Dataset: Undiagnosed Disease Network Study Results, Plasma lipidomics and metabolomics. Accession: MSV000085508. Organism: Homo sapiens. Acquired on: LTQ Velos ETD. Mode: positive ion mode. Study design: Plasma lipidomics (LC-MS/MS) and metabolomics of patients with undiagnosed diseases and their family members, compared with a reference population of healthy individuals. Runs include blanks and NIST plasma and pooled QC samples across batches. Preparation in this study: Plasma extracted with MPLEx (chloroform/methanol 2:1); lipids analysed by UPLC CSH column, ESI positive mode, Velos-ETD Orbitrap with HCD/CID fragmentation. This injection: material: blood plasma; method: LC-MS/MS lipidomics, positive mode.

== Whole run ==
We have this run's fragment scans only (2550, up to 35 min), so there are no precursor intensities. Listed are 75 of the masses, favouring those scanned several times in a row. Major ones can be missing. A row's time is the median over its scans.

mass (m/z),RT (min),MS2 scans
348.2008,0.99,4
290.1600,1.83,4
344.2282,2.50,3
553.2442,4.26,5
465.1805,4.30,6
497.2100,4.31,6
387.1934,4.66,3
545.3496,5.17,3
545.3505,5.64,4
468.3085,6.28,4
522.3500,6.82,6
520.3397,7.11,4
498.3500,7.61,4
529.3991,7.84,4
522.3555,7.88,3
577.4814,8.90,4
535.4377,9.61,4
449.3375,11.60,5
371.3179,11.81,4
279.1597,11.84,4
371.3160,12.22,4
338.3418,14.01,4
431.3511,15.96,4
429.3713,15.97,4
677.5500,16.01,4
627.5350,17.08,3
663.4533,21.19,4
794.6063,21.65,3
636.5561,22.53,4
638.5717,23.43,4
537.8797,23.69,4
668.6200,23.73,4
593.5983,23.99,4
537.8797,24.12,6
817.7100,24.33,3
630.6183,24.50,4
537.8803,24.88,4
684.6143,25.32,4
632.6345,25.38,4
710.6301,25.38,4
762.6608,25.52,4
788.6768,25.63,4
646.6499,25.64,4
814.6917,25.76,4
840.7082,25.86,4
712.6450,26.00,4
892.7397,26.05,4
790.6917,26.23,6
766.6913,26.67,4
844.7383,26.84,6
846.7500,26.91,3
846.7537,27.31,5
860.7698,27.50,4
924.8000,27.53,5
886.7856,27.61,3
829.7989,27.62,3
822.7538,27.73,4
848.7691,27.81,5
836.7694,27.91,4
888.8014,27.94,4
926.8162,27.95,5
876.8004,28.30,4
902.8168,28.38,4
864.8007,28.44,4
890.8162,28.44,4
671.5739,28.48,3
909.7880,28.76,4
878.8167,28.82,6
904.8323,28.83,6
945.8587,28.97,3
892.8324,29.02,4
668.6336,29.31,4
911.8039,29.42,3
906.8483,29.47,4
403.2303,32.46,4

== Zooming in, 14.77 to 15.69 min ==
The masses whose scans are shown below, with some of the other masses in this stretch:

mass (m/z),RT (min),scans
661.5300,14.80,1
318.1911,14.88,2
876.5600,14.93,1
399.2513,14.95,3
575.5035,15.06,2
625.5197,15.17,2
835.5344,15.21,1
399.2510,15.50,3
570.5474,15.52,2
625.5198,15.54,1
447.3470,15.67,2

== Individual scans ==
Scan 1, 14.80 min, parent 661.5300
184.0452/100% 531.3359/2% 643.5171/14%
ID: Best ion formula, uncertain: C36H74N2O6P+. This scan alone may not settle the call.

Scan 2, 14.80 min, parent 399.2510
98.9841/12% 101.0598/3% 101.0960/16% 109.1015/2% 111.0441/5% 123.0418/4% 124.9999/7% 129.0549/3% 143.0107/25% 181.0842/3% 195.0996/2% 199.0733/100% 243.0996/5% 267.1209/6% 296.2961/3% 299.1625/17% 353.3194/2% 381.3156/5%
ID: C18H39O7P, [M+H]+: Tri(butoxyethyl)phosphate or an isomer (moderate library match). CCCCOCCOP(=O)(OCCOCCCC)OCCOCCCC. (Organic acids and derivatives > Organic phosphoric acids and derivatives).
Fragment ions:
299.1625: C12H28O6P+
243.0996: C8H20O6P+
199.0733: C6H16O5P+
143.0107: C2H8O5P+
124.9999: C2H6O4P+

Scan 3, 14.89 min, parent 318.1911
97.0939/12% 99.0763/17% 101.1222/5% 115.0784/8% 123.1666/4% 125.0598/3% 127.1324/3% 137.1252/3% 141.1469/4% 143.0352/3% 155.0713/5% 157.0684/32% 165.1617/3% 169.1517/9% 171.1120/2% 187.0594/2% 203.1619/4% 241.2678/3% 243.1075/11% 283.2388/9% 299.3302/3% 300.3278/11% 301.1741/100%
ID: Composition C15H28NO6+; not identified further. This scan alone may not settle the call. Some main peaks are unassigned, so the spectrum may be mixed.

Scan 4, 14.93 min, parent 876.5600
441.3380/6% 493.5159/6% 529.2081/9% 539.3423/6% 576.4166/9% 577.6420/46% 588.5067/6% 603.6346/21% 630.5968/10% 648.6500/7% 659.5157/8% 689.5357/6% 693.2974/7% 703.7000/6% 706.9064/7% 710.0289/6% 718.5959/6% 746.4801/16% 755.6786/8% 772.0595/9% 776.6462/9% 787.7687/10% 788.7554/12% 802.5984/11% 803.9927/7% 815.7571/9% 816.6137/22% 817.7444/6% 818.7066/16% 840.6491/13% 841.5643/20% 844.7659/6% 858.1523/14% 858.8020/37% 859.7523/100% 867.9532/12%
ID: Best ion formula, uncertain: C45H83NO13P+.

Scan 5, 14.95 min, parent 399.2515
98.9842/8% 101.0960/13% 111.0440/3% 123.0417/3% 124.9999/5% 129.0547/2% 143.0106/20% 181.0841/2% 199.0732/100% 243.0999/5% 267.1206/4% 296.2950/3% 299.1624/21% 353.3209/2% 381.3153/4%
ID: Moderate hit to Tri(butoxyethyl)phosphate, CCCCOCCOP(=O)(OCCOCCCC)OCCOCCCC; C18H39O7P as [M+H]+. The formula is firmer than the structure. Compound class: Organic acids and derivatives > Organic phosphoric acids and derivatives.
Fragment ions:
299.1624: C12H28O6P+
243.0999: C8H20O6P+
199.0732: C6H16O5P+
143.0106: C2H8O5P+
124.9999: C2H6O4P+
101.0960: C6H13O+
98.9842: H4O4P+

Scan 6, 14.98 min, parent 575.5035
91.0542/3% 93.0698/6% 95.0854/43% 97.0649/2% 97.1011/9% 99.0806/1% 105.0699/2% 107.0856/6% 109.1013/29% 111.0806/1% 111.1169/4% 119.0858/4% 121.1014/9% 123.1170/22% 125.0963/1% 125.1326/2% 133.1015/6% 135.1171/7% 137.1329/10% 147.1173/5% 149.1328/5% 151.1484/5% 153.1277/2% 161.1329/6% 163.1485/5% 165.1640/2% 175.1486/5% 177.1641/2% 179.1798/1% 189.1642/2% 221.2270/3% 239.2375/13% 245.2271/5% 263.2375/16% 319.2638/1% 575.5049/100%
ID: Composition C37H67O4+; not identified further. Confidence 0.99. Likely class: Glycerolipids.
Fragment ions:
575.5049: C37H67O4+ precursor
263.2375: C18H31O+
245.2271: C18H29+
239.2375: C16H31O+
221.2270: C16H29+
189.1642: C14H21+
175.1486: C13H19+
165.1640: C12H21+
163.1485: C12H19+
161.1329: C12H17+
153.1277: C10H17O+
151.1484: C11H19+
149.1328: C11H17+
147.1173: C11H15+
137.1329: C10H17+
135.1171: C10H15+
133.1015: C10H13+
125.1326: C9H17+
123.1170: C9H15+
121.1014: C9H13+
119.0858: C9H11+
111.1169: C8H15+
109.1013: C8H13+
107.0856: C8H11+
105.0699: C8H9+
97.1011: C7H13+
97.0649: C6H9O+
95.0854: C7H11+
93.0698: C7H9+
91.0542: C7H7+

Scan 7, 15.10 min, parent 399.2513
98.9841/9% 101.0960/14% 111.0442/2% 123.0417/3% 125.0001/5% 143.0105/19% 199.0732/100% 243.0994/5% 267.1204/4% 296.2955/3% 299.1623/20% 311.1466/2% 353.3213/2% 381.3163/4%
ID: [M+H]+ of C18H39O7P. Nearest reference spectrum Tri(butoxyethyl)phosphate, C(CC)COCCOP(=O)(OCCOCCCC)OCCOCCCC; the fit is partial, so an isomer is as likely. Belongs to Organic phosphoric acids and derivatives.
Fragment ions:
299.1623: C12H28O6P+
243.0994: C8H20O6P+
199.0732: C6H16O5P+
143.0105: C2H8O5P+
125.0001: C2H6O4P+
101.0960: C6H13O+
98.9841: H4O4P+

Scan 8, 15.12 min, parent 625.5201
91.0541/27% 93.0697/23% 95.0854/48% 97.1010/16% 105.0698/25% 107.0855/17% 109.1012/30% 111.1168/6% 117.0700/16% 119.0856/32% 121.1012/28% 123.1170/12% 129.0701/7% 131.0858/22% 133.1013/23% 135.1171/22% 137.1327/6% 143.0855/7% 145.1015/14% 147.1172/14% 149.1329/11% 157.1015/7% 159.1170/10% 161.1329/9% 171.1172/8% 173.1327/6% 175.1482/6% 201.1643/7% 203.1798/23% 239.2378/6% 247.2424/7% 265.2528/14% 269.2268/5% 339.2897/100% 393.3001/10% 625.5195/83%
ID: Ion C41H69O4+, likely [M+H-H2O]+ of C41H70O5; structure open. Confidence 0.91. Likely class: Glycerolipids.
Fragment ions:
625.5195: C41H69O4+ precursor
393.3001: C24H41O4+
339.2897: C21H39O3+
269.2268: C20H29+
265.2528: C18H33O+
247.2424: C18H31+
239.2378: C16H31O+
203.1798: C15H23+
201.1643: C15H21+
175.1482: C13H19+
173.1327: C13H17+
171.1172: C13H15+
161.1329: C12H17+
159.1170: C12H15+
157.1015: C12H13+
149.1329: C11H17+
147.1172: C11H15+
145.1015: C11H13+
143.0855: C11H11+
137.1327: C10H17+
135.1171: C10H15+
133.1013: C10H13+
131.0858: C10H11+
129.0701: C10H9+
123.1170: C9H15+
121.1012: C9H13+
119.0856: C9H11+
117.0700: C9H9+
111.1168: C8H15+
109.1012: C8H13+
107.0855: C8H11+
105.0698: C8H9+
97.1010: C7H13+
95.0854: C7H11+
93.0697: C7H9+
91.0541: C7H7+

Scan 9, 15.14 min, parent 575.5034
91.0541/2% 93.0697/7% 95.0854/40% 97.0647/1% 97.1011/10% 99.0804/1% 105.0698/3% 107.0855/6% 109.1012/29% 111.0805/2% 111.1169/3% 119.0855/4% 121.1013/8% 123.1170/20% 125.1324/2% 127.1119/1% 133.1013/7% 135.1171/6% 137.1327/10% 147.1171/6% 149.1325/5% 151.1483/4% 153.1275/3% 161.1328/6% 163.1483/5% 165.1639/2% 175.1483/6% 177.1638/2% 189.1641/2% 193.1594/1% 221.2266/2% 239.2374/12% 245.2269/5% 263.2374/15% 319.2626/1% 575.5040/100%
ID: Composition C37H67O4+; not identified further. Confidence 0.99. Likely class: Glycerolipids.
Fragment ions:
575.5040: C37H67O4+ precursor
263.2374: C18H31O+
245.2269: C18H29+
239.2374: C16H31O+
221.2266: C16H29+
189.1641: C14H21+
177.1638: C13H21+
175.1483: C13H19+
165.1639: C12H21+
163.1483: C12H19+
161.1328: C12H17+
153.1275: C10H17O+
151.1483: C11H19+
149.1325: C11H17+
147.1171: C11H15+
137.1327: C10H17+
135.1171: C10H15+
133.1013: C10H13+
123.1170: C9H15+
121.1013: C9H13+
119.0855: C9H11+
111.1169: C8H15+
111.0805: C7H11O+
109.1012: C8H13+
107.0855: C8H11+
105.0698: C8H9+
97.1011: C7H13+
95.0854: C7H11+
93.0697: C7H9+
91.0541: C7H7+

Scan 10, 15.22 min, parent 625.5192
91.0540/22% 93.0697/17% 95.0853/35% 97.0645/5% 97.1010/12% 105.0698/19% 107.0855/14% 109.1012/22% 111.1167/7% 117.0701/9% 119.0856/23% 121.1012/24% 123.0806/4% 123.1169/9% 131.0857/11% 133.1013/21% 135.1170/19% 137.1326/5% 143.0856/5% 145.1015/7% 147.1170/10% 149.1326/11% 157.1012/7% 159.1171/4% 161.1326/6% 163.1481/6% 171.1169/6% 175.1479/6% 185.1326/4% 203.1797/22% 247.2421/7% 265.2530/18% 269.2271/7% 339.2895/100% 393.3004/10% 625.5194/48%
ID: Ion C41H69O4+, likely [M+H-H2O]+ of C41H70O5; structure open. Confidence 0.98. Likely class: Glycerolipids.
Fragment ions:
625.5194: C41H69O4+ precursor
393.3004: C24H41O4+
339.2895: C21H39O3+
269.2271: C20H29+
265.2530: C18H33O+
247.2421: C18H31+
203.1797: C15H23+
175.1479: C13H19+
171.1169: C13H15+
163.1481: C12H19+
161.1326: C12H17+
159.1171: C12H15+
157.1012: C12H13+
149.1326: C11H17+
147.1170: C11H15+
145.1015: C11H13+
143.0856: C11H11+
137.1326: C10H17+
135.1170: C10H15+
133.1013: C10H13+
131.0857: C10H11+
123.1169: C9H15+
121.1012: C9H13+
119.0856: C9H11+
117.0701: C9H9+
111.1167: C8H15+
109.1012: C8H13+
107.0855: C8H11+
105.0698: C8H9+
97.1010: C7H13+
97.0645: C6H9O+
95.0853: C7H11+
93.0697: C7H9+
91.0540: C7H7+

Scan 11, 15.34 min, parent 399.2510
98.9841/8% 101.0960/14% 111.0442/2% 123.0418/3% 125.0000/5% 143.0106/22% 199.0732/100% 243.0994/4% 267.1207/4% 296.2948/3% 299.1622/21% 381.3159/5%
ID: Tentative: Tri(butoxyethyl)phosphate (C18H39O7P, [M+H]+), CCCCOCCOP(=O)(OCCOCCCC)OCCOCCCC, or a close isomer. Belongs to Organic acids and derivatives > Organic phosphoric acids and derivatives.
Fragment ions:
299.1622: C12H28O6P+
243.0994: C8H20O6P+
199.0732: C6H16O5P+
143.0106: C2H8O5P+
125.0000: C2H6O4P+
101.0960: C6H13O+
98.9841: H4O4P+

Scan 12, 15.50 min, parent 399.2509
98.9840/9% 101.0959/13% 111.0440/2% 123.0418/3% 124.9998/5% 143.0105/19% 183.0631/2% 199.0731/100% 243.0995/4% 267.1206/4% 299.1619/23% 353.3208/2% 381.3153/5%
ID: Level 3: C18H39O7P | [M+H]+ | Tri(butoxyethyl)phosphate or isomer | O(CCOCCCC)P(=O)(OCCOCCCC)OCCOCCCC. Compound class: Organic phosphoric acids and derivatives.
Fragment ions:
299.1619: C12H28O6P+
243.0995: C8H20O6P+
199.0731: C6H16O5P+
143.0105: C2H8O5P+
124.9998: C2H6O4P+
101.0959: C6H13O+
98.9840: H4O4P+

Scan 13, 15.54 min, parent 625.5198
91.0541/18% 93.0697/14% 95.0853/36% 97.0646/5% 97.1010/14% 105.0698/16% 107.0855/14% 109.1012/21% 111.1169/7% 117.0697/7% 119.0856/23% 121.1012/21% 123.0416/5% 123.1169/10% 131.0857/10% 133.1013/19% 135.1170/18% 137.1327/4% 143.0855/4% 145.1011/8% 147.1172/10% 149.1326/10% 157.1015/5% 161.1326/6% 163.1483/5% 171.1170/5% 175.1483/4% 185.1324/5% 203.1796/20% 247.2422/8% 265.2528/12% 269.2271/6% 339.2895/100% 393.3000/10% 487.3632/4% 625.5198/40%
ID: Ion C41H69O4+, likely [M+H-H2O]+ of C41H70O5; structure open. Confidence 0.98. Likely class: Glycerolipids.
Fragment ions:
625.5198: C41H69O4+ precursor
393.3000: C24H41O4+
339.2895: C21H39O3+
269.2271: C20H29+
265.2528: C18H33O+
247.2422: C18H31+
203.1796: C15H23+
185.1324: C14H17+
175.1483: C13H19+
171.1170: C13H15+
163.1483: C12H19+
161.1326: C12H17+
157.1015: C12H13+
149.1326: C11H17+
147.1172: C11H15+
145.1011: C11H13+
143.0855: C11H11+
135.1170: C10H15+
133.1013: C10H13+
131.0857: C10H11+
123.1169: C9H15+
121.1012: C9H13+
119.0856: C9H11+
117.0697: C9H9+
111.1169: C8H15+
109.1012: C8H13+
107.0855: C8H11+
105.0698: C8H9+
97.1010: C7H13+
97.0646: C6H9O+
95.0853: C7H11+
93.0697: C7H9+
91.0541: C7H7+

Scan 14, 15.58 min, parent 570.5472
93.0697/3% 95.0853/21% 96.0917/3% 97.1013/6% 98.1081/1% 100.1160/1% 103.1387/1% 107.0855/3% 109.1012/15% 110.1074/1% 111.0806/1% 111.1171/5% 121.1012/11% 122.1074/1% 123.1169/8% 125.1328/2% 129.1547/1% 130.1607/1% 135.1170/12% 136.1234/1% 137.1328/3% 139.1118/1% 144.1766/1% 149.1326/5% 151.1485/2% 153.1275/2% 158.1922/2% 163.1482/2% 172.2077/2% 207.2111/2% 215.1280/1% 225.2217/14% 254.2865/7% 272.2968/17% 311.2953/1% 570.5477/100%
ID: Fragments with one fitting formula: 163.1482 C12H19+, 151.1485 C11H19+, 149.1326 C11H17+, 137.1328 C10H17+, 135.1170 C10H15+, 125.1328 C9H17+, 123.1169 C9H15+, 121.1012 C9H13+, 111.1171 C8H15+, 109.1012 C8H13+, 107.0855 C8H11+, 97.1013 C7H13+, 95.0853 C7H11+, 93.0697 C7H9+.

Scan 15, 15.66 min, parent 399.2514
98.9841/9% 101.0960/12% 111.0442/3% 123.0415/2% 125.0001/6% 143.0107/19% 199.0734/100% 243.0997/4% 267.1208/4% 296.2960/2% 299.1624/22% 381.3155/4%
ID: Formula C18H39O7P, ion [M+H]+. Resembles Tri(butoxyethyl)phosphate (CCCCOCCOP(=O)(OCCOCCCC)OCCOCCCC) but not peak for peak; possibly an isomer. Compound class: Organic acids and derivatives / Organic phosphoric acids and derivatives.
Fragment ions:
299.1624: C12H28O6P+
243.0997: C8H20O6P+
199.0734: C6H16O5P+
143.0107: C2H8O5P+
125.0001: C2H6O4P+
101.0960: C6H13O+
98.9841: H4O4P+

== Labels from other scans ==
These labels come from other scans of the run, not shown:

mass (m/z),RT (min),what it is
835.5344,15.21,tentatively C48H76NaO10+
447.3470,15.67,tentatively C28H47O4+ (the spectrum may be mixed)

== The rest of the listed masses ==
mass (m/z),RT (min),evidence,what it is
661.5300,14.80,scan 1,tentatively C36H74N2O6P+
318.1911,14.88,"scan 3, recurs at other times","probably C15H28NO6+ (the spectrum may be mixed) (perhaps background, or a peak's tail)"
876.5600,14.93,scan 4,tentatively C45H83NO13P+
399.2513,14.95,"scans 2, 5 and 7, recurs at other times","tentatively Tri(butoxyethyl)phosphate or an isomer, C18H39O7P [M+H]+, usually a lab contaminant (perhaps background, or a peak's tail)"
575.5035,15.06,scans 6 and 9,C37H67O4+
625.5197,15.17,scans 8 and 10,probably C41H70O5 [M+H-H2O]+
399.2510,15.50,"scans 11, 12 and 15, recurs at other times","tentatively Tri(butoxyethyl)phosphate or an isomer, C18H39O7P [M+H]+, usually a lab contaminant (perhaps background, or a peak's tail)"
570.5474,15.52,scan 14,not assigned
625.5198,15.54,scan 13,probably C41H70O5 [M+H-H2O]+